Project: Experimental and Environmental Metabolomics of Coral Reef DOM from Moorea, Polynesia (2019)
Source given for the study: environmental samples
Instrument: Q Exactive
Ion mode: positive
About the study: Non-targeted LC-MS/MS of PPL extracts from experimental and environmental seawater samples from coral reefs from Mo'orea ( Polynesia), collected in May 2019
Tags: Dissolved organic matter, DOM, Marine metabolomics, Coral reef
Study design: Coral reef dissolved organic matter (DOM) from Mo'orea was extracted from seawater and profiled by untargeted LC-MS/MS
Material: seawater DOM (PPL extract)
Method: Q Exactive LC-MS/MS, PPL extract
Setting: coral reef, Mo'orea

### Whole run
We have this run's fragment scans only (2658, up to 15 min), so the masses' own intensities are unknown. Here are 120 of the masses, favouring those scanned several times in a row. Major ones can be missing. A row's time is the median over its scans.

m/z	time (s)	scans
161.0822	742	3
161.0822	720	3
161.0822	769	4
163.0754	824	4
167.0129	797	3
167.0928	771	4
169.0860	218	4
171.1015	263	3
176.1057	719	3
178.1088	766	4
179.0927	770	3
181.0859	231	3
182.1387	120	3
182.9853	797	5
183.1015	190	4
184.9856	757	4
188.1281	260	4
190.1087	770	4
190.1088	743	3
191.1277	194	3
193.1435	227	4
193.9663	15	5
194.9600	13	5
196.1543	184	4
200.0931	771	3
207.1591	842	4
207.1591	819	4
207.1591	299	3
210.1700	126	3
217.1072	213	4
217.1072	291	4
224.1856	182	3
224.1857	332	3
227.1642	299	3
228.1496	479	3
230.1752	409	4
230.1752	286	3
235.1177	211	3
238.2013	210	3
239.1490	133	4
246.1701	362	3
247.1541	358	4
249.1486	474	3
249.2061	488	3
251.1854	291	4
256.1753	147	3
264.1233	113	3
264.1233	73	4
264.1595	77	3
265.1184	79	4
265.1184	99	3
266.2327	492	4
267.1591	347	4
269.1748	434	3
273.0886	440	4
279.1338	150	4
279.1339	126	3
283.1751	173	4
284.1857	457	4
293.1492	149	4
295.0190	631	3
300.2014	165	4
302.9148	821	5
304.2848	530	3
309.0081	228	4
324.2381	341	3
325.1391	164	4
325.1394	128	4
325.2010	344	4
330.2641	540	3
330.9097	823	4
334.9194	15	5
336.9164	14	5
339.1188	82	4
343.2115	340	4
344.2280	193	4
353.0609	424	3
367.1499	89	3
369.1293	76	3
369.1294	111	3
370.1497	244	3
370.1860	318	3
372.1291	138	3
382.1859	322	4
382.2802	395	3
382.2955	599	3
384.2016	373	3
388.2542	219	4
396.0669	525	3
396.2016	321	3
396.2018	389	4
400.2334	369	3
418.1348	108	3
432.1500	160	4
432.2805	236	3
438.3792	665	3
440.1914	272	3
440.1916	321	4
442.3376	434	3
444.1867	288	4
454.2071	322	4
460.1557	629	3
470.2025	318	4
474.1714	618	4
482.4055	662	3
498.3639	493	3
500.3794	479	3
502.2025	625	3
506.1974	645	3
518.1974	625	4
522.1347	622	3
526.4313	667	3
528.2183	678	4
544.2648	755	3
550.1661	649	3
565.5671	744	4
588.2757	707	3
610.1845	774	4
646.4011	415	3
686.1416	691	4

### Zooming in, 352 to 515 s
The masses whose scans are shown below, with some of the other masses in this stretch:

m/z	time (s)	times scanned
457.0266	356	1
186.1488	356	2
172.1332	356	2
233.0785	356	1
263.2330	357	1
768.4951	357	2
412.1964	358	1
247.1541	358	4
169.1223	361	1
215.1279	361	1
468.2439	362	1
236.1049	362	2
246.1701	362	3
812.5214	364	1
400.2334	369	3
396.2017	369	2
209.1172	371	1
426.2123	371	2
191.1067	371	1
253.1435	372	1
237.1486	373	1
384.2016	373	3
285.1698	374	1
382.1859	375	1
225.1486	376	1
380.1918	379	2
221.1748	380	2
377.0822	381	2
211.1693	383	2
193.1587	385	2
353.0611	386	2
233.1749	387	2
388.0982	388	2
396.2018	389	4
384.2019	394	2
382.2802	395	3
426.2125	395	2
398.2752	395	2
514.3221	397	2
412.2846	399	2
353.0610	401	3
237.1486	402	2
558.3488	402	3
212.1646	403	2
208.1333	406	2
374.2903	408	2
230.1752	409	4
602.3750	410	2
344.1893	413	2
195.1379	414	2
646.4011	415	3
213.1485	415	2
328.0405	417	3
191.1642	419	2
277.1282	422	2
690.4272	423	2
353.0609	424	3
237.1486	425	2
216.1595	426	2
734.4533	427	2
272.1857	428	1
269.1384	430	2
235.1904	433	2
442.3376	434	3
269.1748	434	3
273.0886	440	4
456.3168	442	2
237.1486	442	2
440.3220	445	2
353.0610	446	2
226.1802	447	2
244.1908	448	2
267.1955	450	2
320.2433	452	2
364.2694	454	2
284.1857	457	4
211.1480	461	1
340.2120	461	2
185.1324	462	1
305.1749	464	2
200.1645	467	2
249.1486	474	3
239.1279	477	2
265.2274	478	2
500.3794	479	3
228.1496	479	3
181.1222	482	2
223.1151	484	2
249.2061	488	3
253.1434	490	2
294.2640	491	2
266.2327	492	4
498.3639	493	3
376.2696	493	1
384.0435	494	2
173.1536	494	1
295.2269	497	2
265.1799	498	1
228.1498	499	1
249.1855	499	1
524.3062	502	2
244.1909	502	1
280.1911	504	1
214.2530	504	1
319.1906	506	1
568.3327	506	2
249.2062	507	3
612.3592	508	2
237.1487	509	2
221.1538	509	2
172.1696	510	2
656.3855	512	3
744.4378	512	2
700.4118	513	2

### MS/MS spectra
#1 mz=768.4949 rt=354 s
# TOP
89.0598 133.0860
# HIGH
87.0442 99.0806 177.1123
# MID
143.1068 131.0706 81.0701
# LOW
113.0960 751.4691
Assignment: Likely formula C34H70O17 ([M+NH4]+, ion C34H74NO17+). Confidence 0.92.
Candidates for C34H70O17 [M+NH4]+, with the chance of each: CCC(CO)(COCCOCCOCCOCCOCCOCCOCCO)COCCOCCOCCOCCOCCOCCOCCO (in silico) (0.07) | CCC(COCCOCCOCCOCCO)(COCCOCCOCCOCCOCCO)COCCOCCOCCOCCOCCO (in silico) (0.04) | not listed (0.89)
Fragment ions: 81.0701: C6H9+ | 87.0442: C4H7O2+ | 89.0598: C4H9O2+ | 99.0806: C6H11O+ | 131.0706: C6H11O3+ | 133.0860: C6H13O3+ | 143.1068: C8H15O2+ | 177.1123: C8H17O4+

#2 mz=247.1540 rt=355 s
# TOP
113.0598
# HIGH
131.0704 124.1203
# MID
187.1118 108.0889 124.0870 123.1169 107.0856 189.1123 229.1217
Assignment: Likely formula C12H22O5 ([M+H]+, ion C12H23O5+). Confidence 0.82.
Fragment ions: 107.0856: C8H11+ | 113.0598: C6H9O2+ (loss of C6H14O3) | 123.1169: C9H15+ (loss of C3H8O5) | 131.0704: C6H11O3+ (loss of C6H12O2) | 189.1123: C9H17O4+ (loss of C3H6O)

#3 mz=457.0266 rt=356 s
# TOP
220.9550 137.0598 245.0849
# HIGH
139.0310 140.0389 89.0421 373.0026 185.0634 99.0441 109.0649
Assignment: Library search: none. Formula: undetermined. Low-mass fragments fit 137.0598 C8H9O2+, 109.0649 C7H9O+, 99.0441 C5H7O2+.

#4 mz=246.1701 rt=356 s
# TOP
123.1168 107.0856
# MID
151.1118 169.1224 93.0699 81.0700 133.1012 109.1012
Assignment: Ion formula C12H24NO4+; adduct and structure open. Confidence 1.00. Likely class: Prenol lipids.
Fragment ions: 81.0700: C6H9+ (loss of C6H15NO4) | 93.0699: C7H9+ | 107.0856: C8H11+ | 109.1012: C8H13+ (loss of C4H11NO4) | 123.1168: C9H15+ (loss of C3H9NO4) | 133.1012: C10H13+ | 151.1118: C10H15O+ | 169.1224: C10H17O2+ (loss of C2H7NO2)

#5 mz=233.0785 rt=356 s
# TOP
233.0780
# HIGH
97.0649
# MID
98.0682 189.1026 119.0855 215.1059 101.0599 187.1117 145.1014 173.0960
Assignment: Likely formula C11H14O4 ([M+Na]+, ion C11H14NaO4+). A better scan would help confirm this. Confidence 0.73.
Fragment ions: 97.0649: C6H9O+ (loss of C5H5NaO3) | 101.0599: C5H9O2+ (loss of C6H5NaO2) | 119.0855: C9H11+ (loss of C2H3NaO4) | 233.0780: precursor

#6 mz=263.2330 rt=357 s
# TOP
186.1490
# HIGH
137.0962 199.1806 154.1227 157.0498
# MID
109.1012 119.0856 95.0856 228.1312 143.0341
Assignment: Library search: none. Ranked ion formulas (unconfirmed): C13H31N2O3+, score 0.13.

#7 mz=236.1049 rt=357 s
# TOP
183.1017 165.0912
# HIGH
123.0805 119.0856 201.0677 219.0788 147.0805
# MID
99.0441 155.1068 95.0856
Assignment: Ion formula C10H19ClNO3+; adduct and structure open. Confidence 0.97.
Fragment ions: 95.0856: C7H11+ (loss of C3H8ClNO3) | 99.0441: C5H7O2+ (loss of C5H12ClNO) | 119.0856: C9H11+ | 123.0805: C8H11O+ | 155.1068: C9H15O2+ (loss of CH4ClNO) | 201.0677: C10H14ClO2+ (loss of H2O + NH3) | 219.0788: C10H16ClO3+ (loss of NH3)

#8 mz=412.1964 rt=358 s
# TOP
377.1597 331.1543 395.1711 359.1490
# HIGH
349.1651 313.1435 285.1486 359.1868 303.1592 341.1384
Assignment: Likely formula C20H26O8 ([M+NH4]+, ion C20H30NO8+). Confidence 0.98.
Fragment ions: 285.1486: C18H21O3+ | 303.1592: C18H23O4+ (loss of C2H7NO4) | 313.1435: C19H21O4+ | 331.1543: C19H23O5+ | 341.1384: C20H21O5+ | 349.1651: C19H25O6+ (loss of CH5NO2) | 359.1490: C20H23O6+ (loss of 2 H2O + NH3) | 377.1597: C20H25O7+ (loss of H2O + NH3) | 395.1711: C20H27O8+ (loss of NH3)

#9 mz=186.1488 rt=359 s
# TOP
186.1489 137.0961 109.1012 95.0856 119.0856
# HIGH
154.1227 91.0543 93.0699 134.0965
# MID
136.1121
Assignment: Ion formula C10H20NO2+; adduct and structure open. Confidence 1.00.
Fragment ions: 91.0543: C7H7+ | 93.0699: C7H9+ | 95.0856: C7H11+ (loss of C3H9NO2) | 109.1012: C8H13+ (loss of C2H7NO2) | 119.0856: C9H11+ | 134.0965: C9H12N+ | 136.1121: C9H14N+ | 137.0961: C9H13O+ | 154.1227: C9H16NO+ (loss of CH4O) | 186.1489: precursor

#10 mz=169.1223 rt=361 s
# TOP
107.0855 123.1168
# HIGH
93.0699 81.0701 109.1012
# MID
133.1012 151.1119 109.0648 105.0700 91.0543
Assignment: Likely formula C10H16O2 ([M+H]+, ion C10H17O2+). Confidence 0.95.
Fragment ions: 81.0701: C6H9+ (loss of C4H8O2) | 91.0543: C7H7+ | 93.0699: C7H9+ (loss of C3H8O2) | 105.0700: C8H9+ | 107.0855: C8H11+ (loss of C2H6O2) | 109.0648: C7H9O+ (loss of C3H8O) | 109.1012: C8H13+ (loss of C2H4O2) | 123.1168: C9H15+ (loss of CH2O2) | 133.1012: C10H13+ (loss of 2 H2O) | 151.1119: C10H15O+ (loss of H2O)

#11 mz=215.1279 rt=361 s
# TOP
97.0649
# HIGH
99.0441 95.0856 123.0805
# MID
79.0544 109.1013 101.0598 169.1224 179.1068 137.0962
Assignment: Ion formula C11H19O4+; adduct and structure open. Possibly formed in the source. Confidence 1.00.
Fragment ions: 79.0544: C6H7+ (loss of C5H12O4) | 95.0856: C7H11+ (loss of C4H8O4) | 97.0649: C6H9O+ (loss of C5H10O3) | 99.0441: C5H7O2+ (loss of C6H12O2) | 101.0598: C5H9O2+ (loss of C6H10O2) | 109.1013: C8H13+ (loss of C3H6O4) | 123.0805: C8H11O+ (loss of C3H8O3) | 137.0962: C9H13O+ (loss of C2H6O3) | 169.1224: C10H17O2+ (loss of CH2O2) | 179.1068: C11H15O2+ (loss of 2 H2O)

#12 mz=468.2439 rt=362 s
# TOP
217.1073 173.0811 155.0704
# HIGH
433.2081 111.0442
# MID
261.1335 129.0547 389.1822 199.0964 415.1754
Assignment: Likely formula C20H34O11 ([M+NH4]+, ion C20H38NO11+). Confidence 0.95.
Candidates for C20H34O11 [M+NH4]+, with the chance of each: O=C(O)CCCCC(=O)OCCOCCOCCOCCOC(=O)CCCCC(=O)O (0.07) | O=C(CCCCC(=O)OCCOCCOC(=O)CCCCC(=O)OCCO)OCCO (in silico) (0.05) | not listed (0.88)
Fragment ions: 111.0442: C6H7O2+ | 129.0547: C6H9O3+ | 155.0704: C8H11O3+ | 173.0811: C8H13O4+ | 199.0964: C10H15O4+ | 217.1073: C10H17O5+ | 261.1335: C12H21O6+ | 433.2081: C20H33O10+ (loss of H2O + NH3)

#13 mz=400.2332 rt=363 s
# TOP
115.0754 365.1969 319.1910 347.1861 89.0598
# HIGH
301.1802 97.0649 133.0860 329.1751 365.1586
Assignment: Likely formula C20H30O7 ([M+NH4]+, ion C20H34NO7+). Confidence 0.97.
Fragment ions: 89.0598: C4H9O2+ | 97.0649: C6H9O+ | 115.0754: C6H11O2+ | 133.0860: C6H13O3+ | 301.1802: C19H25O3+ | 319.1910: C19H27O4+ | 329.1751: C20H25O4+ | 347.1861: C20H27O5+ (loss of 2 H2O + NH3) | 365.1969: C20H29O6+ (loss of H2O + NH3)

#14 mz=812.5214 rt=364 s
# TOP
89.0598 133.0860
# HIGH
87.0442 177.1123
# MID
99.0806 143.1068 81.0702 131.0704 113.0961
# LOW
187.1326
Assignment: Likely formula C36H74O18 ([M+NH4]+, ion C36H78NO18+). Confidence 0.91. Likely class: Organooxygen compounds.
Fragment ions: 81.0702: C6H9+ | 87.0442: C4H7O2+ | 89.0598: C4H9O2+ | 99.0806: C6H11O+ | 113.0961: C7H13O+ | 131.0704: C6H11O3+ | 133.0860: C6H13O3+ | 143.1068: C8H15O2+ | 177.1123: C8H17O4+

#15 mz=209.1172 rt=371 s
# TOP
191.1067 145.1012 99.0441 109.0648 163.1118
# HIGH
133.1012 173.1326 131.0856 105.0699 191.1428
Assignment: Ion formula C12H17O3+; adduct and structure open. Confidence 1.00.
Fragment ions: 99.0441: C5H7O2+ (loss of C7H10O) | 105.0699: C8H9+ (loss of C4H8O3) | 109.0648: C7H9O+ (loss of C5H8O2) | 131.0856: C10H11+ (loss of C2H6O3) | 133.1012: C10H13+ (loss of C2H4O3) | 145.1012: C11H13+ (loss of CH2O2 + H2O) | 163.1118: C11H15O+ (loss of CH2O2) | 191.1067: C12H15O2+ (loss of H2O)

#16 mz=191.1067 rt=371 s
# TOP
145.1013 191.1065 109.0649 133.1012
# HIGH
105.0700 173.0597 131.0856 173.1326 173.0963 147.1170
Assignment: Ion formula C12H15O2+; adduct and structure open. Confidence 1.00.
Fragment ions: 105.0700: C8H9+ (loss of C4H6O2) | 109.0649: C7H9O+ (loss of C5H6O) | 131.0856: C10H11+ (loss of C2H4O2) | 133.1012: C10H13+ (loss of C2H2O2) | 145.1013: C11H13+ (loss of CH2O2) | 147.1170: C11H15+ (loss of CO2) | 173.0963: C12H13O+ (loss of H2O) | 191.1065: precursor

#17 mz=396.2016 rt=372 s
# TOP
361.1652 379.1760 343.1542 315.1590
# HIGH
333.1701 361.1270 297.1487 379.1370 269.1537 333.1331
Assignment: Likely formula C20H26O7 ([M+NH4]+, ion C20H30NO7+). Confidence 0.98.
Fragment ions: 269.1537: C18H21O2+ | 297.1487: C19H21O3+ | 315.1590: C19H23O4+ | 333.1331: C18H21O6+ | 333.1701: C19H25O5+ (loss of CH5NO2) | 343.1542: C20H23O5+ (loss of 2 H2O + NH3) | 361.1652: C20H25O6+ (loss of H2O + NH3) | 379.1760: C20H27O7+ (loss of NH3)

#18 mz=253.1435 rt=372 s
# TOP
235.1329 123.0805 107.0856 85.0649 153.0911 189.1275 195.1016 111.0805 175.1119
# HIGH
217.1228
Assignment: Ion formula C14H21O4+; adduct and structure open. Confidence 1.00.
Candidates for C14H20O4 [M+H]+, with the chance of each: CC(C=CC1(O)C=CC(O)CC1(C)C)=CC(=O)O (0.08) | CC(C=CC1(O)C(C)=CC(O)CC1C)=CC(=O)O (0.03) | not listed (0.89)
Fragment ions: 85.0649: C5H9O+ (loss of C9H12O3) | 107.0856: C8H11+ (loss of C6H10O4) | 111.0805: C7H11O+ (loss of C7H10O3) | 123.0805: C8H11O+ (loss of C6H10O3) | 153.0911: C9H13O2+ (loss of C5H8O2) | 175.1119: C12H15O+ (loss of C2H6O3) | 189.1275: C13H17O+ (loss of CH2O2 + H2O) | 195.1016: C11H15O3+ (loss of C3H6O) | 217.1228: C14H17O2+ (loss of 2 H2O) | 235.1329: C14H19O3+ (loss of H2O)

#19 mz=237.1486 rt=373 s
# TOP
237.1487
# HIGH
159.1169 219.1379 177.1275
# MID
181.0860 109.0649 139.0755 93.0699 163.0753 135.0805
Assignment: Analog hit: Dihydroartemisinin | CC1CCC2C(C)C(O)OC3OC4(C)CCC1C32OO4 | [M+H-2H2O]+ | delta -12.0000 | -C. 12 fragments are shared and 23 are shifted. That gives C14H21O3+. The formula is firmer than the structure.
Fragment ions: 93.0699: C7H9+ (loss of C7H12O3) | 109.0649: C7H9O+ (loss of C7H12O2) | 135.0805: C9H11O+ (loss of C5H10O2) | 139.0755: C8H11O2+ (loss of C6H10O) | 159.1169: C12H15+ (loss of C2H6O3) | 177.1275: C12H17O+ (loss of C2H4O2) | 219.1379: C14H19O2+ (loss of H2O) | 237.1487: precursor

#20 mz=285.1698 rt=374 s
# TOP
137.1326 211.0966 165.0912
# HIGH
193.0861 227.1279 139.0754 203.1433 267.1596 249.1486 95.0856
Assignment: Likely formula C15H24O5 ([M+H]+, ion C15H25O5+). Confidence 0.93.
Fragment ions: 95.0856: C7H11+ (loss of C8H14O5) | 137.1326: C10H17+ (loss of C5H8O5) | 139.0754: C8H11O2+ (loss of C7H14O3) | 165.0912: C10H13O2+ (loss of C5H12O3) | 203.1433: C14H19O+ | 211.0966: C11H15O4+ (loss of C4H10O) | 227.1279: C12H19O4+ (loss of C3H6O) | 249.1486: C15H21O3+ (loss of 2 H2O) | 267.1596: C15H23O4+ (loss of H2O)

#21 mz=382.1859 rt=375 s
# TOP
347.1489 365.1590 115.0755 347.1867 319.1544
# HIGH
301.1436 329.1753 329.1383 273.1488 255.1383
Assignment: Likely formula C19H24O7 ([M+NH4]+, ion C19H28NO7+). Confidence 0.92.
Fragment ions: 115.0755: C6H11O2+ | 255.1383: C17H19O2+ | 273.1488: C17H21O3+ (loss of C2H7NO4) | 301.1436: C18H21O4+ | 319.1544: C18H23O5+ (loss of CH5NO2) | 329.1383: C19H21O5+ (loss of 2 H2O + NH3) | 347.1489: C19H23O6+ (loss of H2O + NH3) | 365.1590: C19H25O7+ (loss of NH3)

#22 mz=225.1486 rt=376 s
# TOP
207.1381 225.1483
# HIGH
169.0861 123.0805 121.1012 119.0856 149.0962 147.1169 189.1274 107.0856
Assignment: Likely formula C13H20O3 ([M+H]+, ion C13H21O3+). Confidence 0.90.
Fragment ions: 107.0856: C8H11+ (loss of C5H10O3) | 119.0856: C9H11+ (loss of C4H10O3) | 121.1012: C9H13+ (loss of C4H8O3) | 123.0805: C8H11O+ (loss of C5H10O2) | 147.1169: C11H15+ (loss of C2H6O3) | 149.0962: C10H13O+ (loss of C3H8O2) | 169.0861: C9H13O3+ (loss of C4H8) | 189.1274: C13H17O+ (loss of 2 H2O) | 207.1381: C13H19O2+ (loss of H2O) | 225.1483: precursor

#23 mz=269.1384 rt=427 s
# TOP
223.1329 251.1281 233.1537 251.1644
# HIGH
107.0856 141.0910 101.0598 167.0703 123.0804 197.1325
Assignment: Ion formula C14H21O5+; adduct and structure open. Confidence 0.91.
Fragment ions: 101.0598: C5H9O2+ (loss of C9H12O3) | 107.0856: C8H11+ (loss of C6H10O5) | 123.0804: C8H11O+ (loss of C6H10O4) | 141.0910: C8H13O2+ (loss of C6H8O3) | 167.0703: C9H11O3+ (loss of C5H10O2) | 223.1329: C13H19O3+ (loss of CH2O2) | 251.1281: C14H19O4+ (loss of H2O)

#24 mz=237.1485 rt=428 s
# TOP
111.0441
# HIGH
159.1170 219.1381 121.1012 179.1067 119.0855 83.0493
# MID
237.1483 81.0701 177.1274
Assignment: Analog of 7-methylidene-10-oxo-4-propan-2-ylundec-5-enoic acid (C=C(C=CC(CCC(=O)O)C(C)C)CCC(C)=O); mass difference -16.0313, -CH4. 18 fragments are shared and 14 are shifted. Likely C14H20O3, observed as [M+H]+. The scaffold is a hypothesis.
Fragment ions: 81.0701: C6H9+ (loss of C8H12O3) | 111.0441: C6H7O2+ (loss of C8H14O) | 119.0855: C9H11+ (loss of C5H10O3) | 121.1012: C9H13+ (loss of C5H8O3) | 159.1170: C12H15+ (loss of C2H6O3) | 177.1274: C12H17O+ (loss of C2H4O2) | 179.1067: C11H15O2+ (loss of C3H6O) | 219.1381: C14H19O2+ (loss of H2O) | 237.1483: precursor

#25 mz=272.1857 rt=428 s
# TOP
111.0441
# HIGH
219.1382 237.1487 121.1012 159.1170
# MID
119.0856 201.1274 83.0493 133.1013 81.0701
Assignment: Ion formula C14H26NO4+; adduct and structure open. Confidence 1.00.
Fragment ions: 81.0701: C6H9+ (loss of C8H17NO4) | 83.0493: C5H7O+ (loss of C9H19NO3) | 111.0441: C6H7O2+ (loss of C8H19NO2) | 119.0856: C9H11+ | 121.1012: C9H13+ (loss of C5H13NO4) | 133.1013: C10H13+ | 159.1170: C12H15+ | 201.1274: C14H17O+ | 219.1382: C14H19O2+ (loss of 2 H2O + NH3) | 237.1487: C14H21O3+ (loss of H2O + NH3)

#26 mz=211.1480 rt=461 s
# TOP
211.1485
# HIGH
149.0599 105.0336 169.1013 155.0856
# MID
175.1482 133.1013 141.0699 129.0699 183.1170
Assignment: Ion formula probably C16H19+. Confidence 0.53.
Fragment ions: 129.0699: C10H9+ (loss of C6H10) | 133.1013: C10H13+ (loss of C6H6) | 141.0699: C11H9+ (loss of C5H10) | 155.0856: C12H11+ (loss of C4H8) | 169.1013: C13H13+ (loss of C3H6) | 183.1170: C14H15+ (loss of C2H4) | 211.1485: precursor

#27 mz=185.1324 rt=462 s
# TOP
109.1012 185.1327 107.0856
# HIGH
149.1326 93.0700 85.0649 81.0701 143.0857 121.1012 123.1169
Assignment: Ion formula probably C14H17+. Confidence 0.89.
Fragment ions: 81.0701: C6H9+ (loss of C8H8) | 93.0700: C7H9+ (loss of C7H8) | 107.0856: C8H11+ (loss of C6H6) | 109.1012: C8H13+ (loss of C6H4) | 121.1012: C9H13+ (loss of C5H4) | 143.0857: C11H11+ (loss of C3H6) | 185.1327: precursor

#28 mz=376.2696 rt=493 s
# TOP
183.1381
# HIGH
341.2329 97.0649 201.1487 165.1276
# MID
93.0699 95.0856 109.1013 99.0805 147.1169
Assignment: Likely formula C19H34O6 ([M+NH4]+, ion C19H38NO6+). Confidence 0.99.
Fragment ions: 93.0699: C7H9+ | 95.0856: C7H11+ | 97.0649: C6H9O+ | 99.0805: C6H11O+ | 109.1013: C8H13+ | 147.1169: C11H15+ | 165.1276: C11H17O+ | 183.1381: C11H19O2+ (loss of C8H19NO4) | 201.1487: C11H21O3+ (loss of C8H17NO3) | 341.2329: C19H33O5+ (loss of H2O + NH3)

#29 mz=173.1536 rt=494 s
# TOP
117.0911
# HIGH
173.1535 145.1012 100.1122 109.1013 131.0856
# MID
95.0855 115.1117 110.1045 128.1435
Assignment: Likely formula C10H20O2 ([M+H]+, ion C10H21O2+). Confidence 0.94.
Fragment ions: 95.0855: C7H11+ | 109.1013: C8H13+ | 115.1117: C7H15O+ (loss of C3H6O) | 117.0911: C6H13O2+ (loss of C4H8) | 173.1535: precursor

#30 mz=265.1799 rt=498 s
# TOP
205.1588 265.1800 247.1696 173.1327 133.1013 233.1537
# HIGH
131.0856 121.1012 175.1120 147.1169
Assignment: Ion formula C16H25O3+; adduct and structure open. Confidence 1.00.
Fragment ions: 121.1012: C9H13+ (loss of C7H12O3) | 131.0856: C10H11+ (loss of C6H14O3) | 133.1013: C10H13+ (loss of C6H12O3) | 147.1169: C11H15+ (loss of C5H10O3) | 173.1327: C13H17+ (loss of C3H8O3) | 175.1120: C12H15O+ (loss of C4H10O2) | 205.1588: C14H21O+ (loss of C2H4O2) | 233.1537: C15H21O2+ (loss of CH4O) | 247.1696: C16H23O2+ (loss of H2O) | 265.1800: precursor

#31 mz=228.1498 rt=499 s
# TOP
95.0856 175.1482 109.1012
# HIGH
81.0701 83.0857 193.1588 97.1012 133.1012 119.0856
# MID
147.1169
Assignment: Ion formula probably C14H18N3+. Confidence 0.76.
Fragment ions: 81.0701: C6H9+ (loss of C8H9N3) | 83.0857: C6H11+ (loss of C8H7N3) | 95.0856: C7H11+ (loss of C7H7N3) | 97.1012: C7H13+ (loss of C7H5N3) | 109.1012: C8H13+ (loss of C6H5N3) | 119.0856: C9H11+ (loss of C5H7N3) | 133.1012: C10H13+ (loss of C4H5N3) | 147.1169: C11H15+ (loss of C3H3N3)

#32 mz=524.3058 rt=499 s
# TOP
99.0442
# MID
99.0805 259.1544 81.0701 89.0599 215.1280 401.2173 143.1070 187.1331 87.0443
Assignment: Likely formula C24H42O11 ([M+NH4]+, ion C24H46NO11+). Confidence 0.93.
Fragment ions: 81.0701: C6H9+ | 87.0443: C4H7O2+ | 89.0599: C4H9O2+ | 99.0442: C5H7O2+ | 99.0805: C6H11O+ | 143.1070: C8H15O2+ | 187.1331: C10H19O3+ | 215.1280: C11H19O4+ | 259.1544: C13H23O5+

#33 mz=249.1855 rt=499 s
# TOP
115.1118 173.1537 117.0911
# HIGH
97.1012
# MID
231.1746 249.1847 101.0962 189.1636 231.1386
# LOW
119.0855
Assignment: Ion formula C16H25O2+; adduct and structure open. Confidence 0.98.
Fragment ions: 97.1012: C7H13+ (loss of C9H12O2) | 101.0962: C6H13O+ (loss of C10H12O) | 115.1118: C7H15O+ (loss of C9H10O) | 117.0911: C6H13O2+ (loss of C10H12) | 173.1537: C10H21O2+ (loss of C6H4) | 189.1636: C14H21+ (loss of C2H4O2) | 231.1746: C16H23O+ (loss of H2O) | 249.1847: precursor

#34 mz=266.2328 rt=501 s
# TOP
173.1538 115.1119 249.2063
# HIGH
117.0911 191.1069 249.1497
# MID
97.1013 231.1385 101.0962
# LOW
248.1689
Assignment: Tentatively Tri(propylene glycol) butyl ether, CCCCOCC(C)OCC(C)OCC(C)O (C13H28O4, [M+NH4]+). Confidence 0.69.
Candidates for C13H28O4 [M+NH4]+, with the chance of each: Tri(propylene glycol) butyl ether, CCCCOCC(C)OCC(C)OCC(C)O (0.69) | 3-[3-(3-butoxypropoxy)propoxy]propan-1-ol, CCCCOCCCOCCCOCCCO (0.08) | not listed (0.23)
Fragment ions: 97.1013: C7H13+ | 101.0962: C6H13O+ | 115.1119: C7H15O+ | 117.0911: C6H13O2+ | 173.1538: C10H21O2+ | 249.2063: C13H29O4+ (loss of NH3)

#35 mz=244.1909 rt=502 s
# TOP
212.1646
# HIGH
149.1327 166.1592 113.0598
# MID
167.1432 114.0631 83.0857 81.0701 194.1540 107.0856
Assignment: Likely formula C13H25NO3 ([M+H]+, ion C13H26NO3+). Confidence 0.88.
Fragment ions: 81.0701: C6H9+ (loss of C7H17NO3) | 83.0857: C6H11+ (loss of C7H15NO3) | 107.0856: C8H11+ | 113.0598: C6H9O2+ (loss of C7H17NO) | 149.1327: C11H17+ | 166.1592: C11H20N+ (loss of C2H6O3) | 167.1432: C11H19O+ (loss of C2H7NO2) | 194.1540: C12H20NO+ | 212.1646: C12H22NO2+ (loss of CH4O)

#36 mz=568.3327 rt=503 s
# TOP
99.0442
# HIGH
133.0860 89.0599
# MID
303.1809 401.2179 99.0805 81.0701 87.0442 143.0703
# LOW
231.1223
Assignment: Likely formula C26H46O12 ([M+NH4]+, ion C26H50NO12+). Confidence 0.98. Likely class: Carboxylic acids and derivatives.
Fragment ions: 81.0701: C6H9+ | 87.0442: C4H7O2+ | 89.0599: C4H9O2+ | 99.0442: C5H7O2+ | 99.0805: C6H11O+ | 133.0860: C6H13O3+ | 143.0703: C7H11O3+ | 303.1809: C15H27O6+

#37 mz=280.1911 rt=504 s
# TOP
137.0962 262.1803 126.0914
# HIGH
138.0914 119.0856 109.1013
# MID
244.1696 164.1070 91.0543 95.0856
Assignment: Ion formula C16H26NO3+; adduct and structure open. Confidence 0.99.
Fragment ions: 91.0543: C7H7+ (loss of C9H19NO3) | 95.0856: C7H11+ (loss of C9H15NO3) | 109.1013: C8H13+ (loss of C8H13NO3) | 119.0856: C9H11+ (loss of C7H15NO3) | 126.0914: C7H12NO+ (loss of C9H14O2) | 137.0962: C9H13O+ (loss of C7H13NO2) | 138.0914: C8H12NO+ (loss of C8H14O2) | 164.1070: C10H14NO+ (loss of C6H12O2) | 244.1696: C16H22NO+ (loss of 2 H2O) | 262.1803: C16H24NO2+ (loss of H2O)

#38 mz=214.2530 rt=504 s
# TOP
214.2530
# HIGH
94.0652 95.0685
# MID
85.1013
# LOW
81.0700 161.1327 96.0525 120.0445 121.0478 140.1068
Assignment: Ion formula C14H32N+; adduct and structure open.

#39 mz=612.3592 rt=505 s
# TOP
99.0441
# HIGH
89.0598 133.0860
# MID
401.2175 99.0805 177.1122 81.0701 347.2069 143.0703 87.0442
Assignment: Likely formula C28H50O13 ([M+NH4]+, ion C28H54NO13+). Confidence 0.98.
Fragment ions: 81.0701: C6H9+ | 87.0442: C4H7O2+ | 89.0598: C4H9O2+ | 99.0441: C5H7O2+ | 99.0805: C6H11O+ | 133.0860: C6H13O3+ | 143.0703: C7H11O3+ | 177.1122: C8H17O4+ | 347.2069: C17H31O7+

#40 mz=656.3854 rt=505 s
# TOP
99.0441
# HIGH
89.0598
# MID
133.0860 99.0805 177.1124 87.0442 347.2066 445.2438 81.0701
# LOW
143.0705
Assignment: Likely formula C30H54O14 ([M+NH4]+, ion C30H58NO14+). Confidence 0.99.
Fragment ions: 81.0701: C6H9+ | 87.0442: C4H7O2+ | 89.0598: C4H9O2+ | 99.0441: C5H7O2+ | 99.0805: C6H11O+ | 133.0860: C6H13O3+ | 177.1124: C8H17O4+ | 347.2066: C17H31O7+

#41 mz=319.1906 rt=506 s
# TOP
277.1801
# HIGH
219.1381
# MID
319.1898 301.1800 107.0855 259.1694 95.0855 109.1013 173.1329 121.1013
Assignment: Ion formula C19H27O4+; adduct and structure open. Confidence 1.00.
Fragment ions: 95.0855: C7H11+ | 107.0855: C8H11+ | 109.1013: C8H13+ | 121.1013: C9H13+ (loss of C10H14O4) | 173.1329: C13H17+ (loss of C6H10O4) | 219.1381: C14H19O2+ (loss of C5H8O2) | 259.1694: C17H23O2+ (loss of C2H4O2) | 277.1801: C17H25O3+ (loss of C2H2O) | 301.1800: C19H25O3+ (loss of H2O) | 319.1898: precursor

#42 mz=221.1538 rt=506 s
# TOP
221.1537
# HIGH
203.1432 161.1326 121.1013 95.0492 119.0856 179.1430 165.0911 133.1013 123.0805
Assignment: Ion formula C14H21O2+; adduct and structure open. Confidence 1.00.
Fragment ions: 95.0492: C6H7O+ (loss of C8H14O) | 119.0856: C9H11+ (loss of C5H10O2) | 121.1013: C9H13+ (loss of C5H8O2) | 123.0805: C8H11O+ (loss of C6H10O) | 133.1013: C10H13+ (loss of C4H8O2) | 161.1326: C12H17+ (loss of C2H4O2) | 165.0911: C10H13O2+ (loss of C4H8) | 179.1430: C12H19O+ (loss of C2H2O) | 203.1432: C14H19O+ (loss of H2O) | 221.1537: precursor

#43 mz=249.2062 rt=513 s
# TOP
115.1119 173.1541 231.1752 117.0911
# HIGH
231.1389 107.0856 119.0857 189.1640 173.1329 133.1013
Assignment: Likely formula C13H28O4 ([M+H]+, ion C13H29O4+). Confidence 0.89.
Fragment ions: 107.0856: C8H11+ | 115.1119: C7H15O+ (loss of C6H14O3) | 117.0911: C6H13O2+ (loss of C7H16O2) | 119.0857: C9H11+ | 133.1013: C10H13+ | 173.1541: C10H21O2+ (loss of C3H8O2)

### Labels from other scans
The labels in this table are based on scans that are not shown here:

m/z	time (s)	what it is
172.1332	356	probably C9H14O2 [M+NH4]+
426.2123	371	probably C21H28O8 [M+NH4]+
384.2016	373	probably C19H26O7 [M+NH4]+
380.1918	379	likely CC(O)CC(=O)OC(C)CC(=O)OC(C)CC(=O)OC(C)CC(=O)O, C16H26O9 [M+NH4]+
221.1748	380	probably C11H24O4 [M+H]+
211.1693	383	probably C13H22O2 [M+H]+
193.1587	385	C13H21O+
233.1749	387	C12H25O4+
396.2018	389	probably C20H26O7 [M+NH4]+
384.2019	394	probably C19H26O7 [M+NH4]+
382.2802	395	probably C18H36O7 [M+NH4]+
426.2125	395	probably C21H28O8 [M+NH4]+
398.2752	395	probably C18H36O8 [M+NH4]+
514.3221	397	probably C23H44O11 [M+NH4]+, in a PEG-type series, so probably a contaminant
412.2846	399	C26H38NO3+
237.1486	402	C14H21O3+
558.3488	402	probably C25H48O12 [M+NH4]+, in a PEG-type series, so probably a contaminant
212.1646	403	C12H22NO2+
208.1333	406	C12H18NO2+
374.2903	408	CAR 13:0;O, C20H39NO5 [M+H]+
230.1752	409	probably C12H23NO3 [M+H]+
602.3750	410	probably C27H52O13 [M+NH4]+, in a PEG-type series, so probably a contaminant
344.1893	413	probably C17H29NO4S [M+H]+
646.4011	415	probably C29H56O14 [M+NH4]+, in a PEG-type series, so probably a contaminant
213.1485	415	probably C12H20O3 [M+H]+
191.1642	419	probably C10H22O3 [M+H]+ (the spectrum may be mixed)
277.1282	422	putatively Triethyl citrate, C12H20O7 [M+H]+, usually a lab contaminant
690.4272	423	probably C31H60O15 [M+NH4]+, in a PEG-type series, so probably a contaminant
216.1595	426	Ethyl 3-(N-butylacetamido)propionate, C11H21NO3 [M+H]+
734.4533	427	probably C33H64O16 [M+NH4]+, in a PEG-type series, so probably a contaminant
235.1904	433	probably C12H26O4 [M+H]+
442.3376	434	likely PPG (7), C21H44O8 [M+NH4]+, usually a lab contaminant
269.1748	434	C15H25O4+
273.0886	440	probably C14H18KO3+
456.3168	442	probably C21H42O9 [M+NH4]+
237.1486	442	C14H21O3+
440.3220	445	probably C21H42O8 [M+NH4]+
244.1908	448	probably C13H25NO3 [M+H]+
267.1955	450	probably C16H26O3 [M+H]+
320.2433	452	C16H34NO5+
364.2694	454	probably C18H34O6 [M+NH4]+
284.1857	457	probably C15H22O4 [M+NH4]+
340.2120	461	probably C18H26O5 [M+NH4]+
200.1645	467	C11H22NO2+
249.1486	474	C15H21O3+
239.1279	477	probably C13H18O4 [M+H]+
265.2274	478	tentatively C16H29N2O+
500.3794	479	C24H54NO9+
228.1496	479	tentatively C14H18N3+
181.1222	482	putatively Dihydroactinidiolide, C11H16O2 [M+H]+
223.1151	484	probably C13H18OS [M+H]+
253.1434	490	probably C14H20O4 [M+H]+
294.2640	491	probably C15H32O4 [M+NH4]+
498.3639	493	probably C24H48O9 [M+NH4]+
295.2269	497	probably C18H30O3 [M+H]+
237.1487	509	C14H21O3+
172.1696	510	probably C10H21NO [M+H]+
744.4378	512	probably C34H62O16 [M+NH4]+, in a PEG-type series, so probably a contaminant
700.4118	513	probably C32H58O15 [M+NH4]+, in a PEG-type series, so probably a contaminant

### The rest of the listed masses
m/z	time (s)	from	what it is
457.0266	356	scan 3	no label
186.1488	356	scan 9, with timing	probably [M+NH4]+ of the molecule that gives 169.1223 (C10H16O2)
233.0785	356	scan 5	probably C11H14O4 [M+Na]+
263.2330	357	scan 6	no label
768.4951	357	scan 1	probably C34H70O17 [M+NH4]+, in a PEG-type series, so probably a contaminant
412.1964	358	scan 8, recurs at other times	probably C20H26O8 [M+NH4]+ (perhaps background, or a peak's tail)
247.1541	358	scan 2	probably C12H22O5 [M+H]+
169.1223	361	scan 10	probably C10H16O2 [M+H]+
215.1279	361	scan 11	C11H19O4+
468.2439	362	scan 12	probably C20H34O11 [M+NH4]+
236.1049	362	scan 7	C10H19ClNO3+
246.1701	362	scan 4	C12H24NO4+
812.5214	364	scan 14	probably C36H74O18 [M+NH4]+, in a PEG-type series, so probably a contaminant
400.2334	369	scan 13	probably C20H30O7 [M+NH4]+
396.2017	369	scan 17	probably C20H26O7 [M+NH4]+
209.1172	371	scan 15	C12H17O3+
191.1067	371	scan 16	C12H15O2+
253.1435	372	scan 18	C14H21O4+
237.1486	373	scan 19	C14H21O3+
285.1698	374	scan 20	probably C15H24O5 [M+H]+
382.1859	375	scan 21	probably C19H24O7 [M+NH4]+
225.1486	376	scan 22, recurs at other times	probably C13H20O3 [M+H]+ (perhaps background, or a peak's tail)
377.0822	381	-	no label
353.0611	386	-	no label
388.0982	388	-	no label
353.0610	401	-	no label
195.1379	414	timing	probably [M+H-H2O]+ of the molecule that gives 213.1485 (C12H20O3)
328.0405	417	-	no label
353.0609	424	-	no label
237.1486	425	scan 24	probably C14H20O3 [M+H]+
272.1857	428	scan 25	C14H26NO4+
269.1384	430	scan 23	C14H21O5+
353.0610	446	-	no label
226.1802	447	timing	probably [M+H-H2O]+ of the molecule that gives 244.1908 (C13H25NO3)
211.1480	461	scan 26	tentatively C16H19+
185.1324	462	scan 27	tentatively C14H17+
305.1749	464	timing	probably [M+H-H2O]+ of the molecule that gives 340.2120 (C18H26O5)
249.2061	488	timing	probably [M+H]+ of the molecule that gives 266.2327 (tentatively Tri(propylene glycol) butyl ether), usually a lab contaminant
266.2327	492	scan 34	tentatively Tri(propylene glycol) butyl ether, C13H28O4 [M+NH4]+, usually a lab contaminant
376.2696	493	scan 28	probably C19H34O6 [M+NH4]+
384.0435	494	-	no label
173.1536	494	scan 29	probably C10H20O2 [M+H]+
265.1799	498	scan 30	C16H25O3+
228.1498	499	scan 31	tentatively C14H18N3+
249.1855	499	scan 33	C16H25O2+
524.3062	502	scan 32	probably C24H42O11 [M+NH4]+, in a PEG-type series, so probably a contaminant
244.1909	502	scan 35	probably C13H25NO3 [M+H]+
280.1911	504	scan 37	C16H26NO3+
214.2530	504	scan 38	probably C14H32N+
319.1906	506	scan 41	C19H27O4+
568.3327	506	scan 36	probably C26H46O12 [M+NH4]+, in a PEG-type series, so probably a contaminant
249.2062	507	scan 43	probably C13H28O4 [M+H]+
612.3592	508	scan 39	probably C28H50O13 [M+NH4]+, in a PEG-type series, so probably a contaminant
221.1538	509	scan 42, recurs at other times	C14H21O2+ (perhaps background, or a peak's tail)
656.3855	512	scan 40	probably C30H54O14 [M+NH4]+, in a PEG-type series, so probably a contaminant

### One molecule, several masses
- At 361 s, 2 masses probably come from one molecule, C10H16O2: 169.1223 [M+H]+ and 186.1488 [M+NH4]+.
- At 415 s, 2 masses probably come from one molecule, C12H20O3: 213.1485 [M+H]+ and 195.1379 [M+H-H2O]+.
- At 448 s, 2 masses probably come from one molecule, C13H25NO3: 244.1908 [M+H]+ and 226.1802 [M+H-H2O]+.
- At 461 s, 2 masses probably come from one molecule, C18H26O5: 340.2120 [M+NH4]+ and 305.1749 [M+H-H2O]+.
- At 492 s, 2 masses probably come from one molecule, tentatively Tri(propylene glycol) butyl ether (C13H28O4), usually a lab contaminant: 266.2327 [M+NH4]+ and 249.2061 [M+H]+.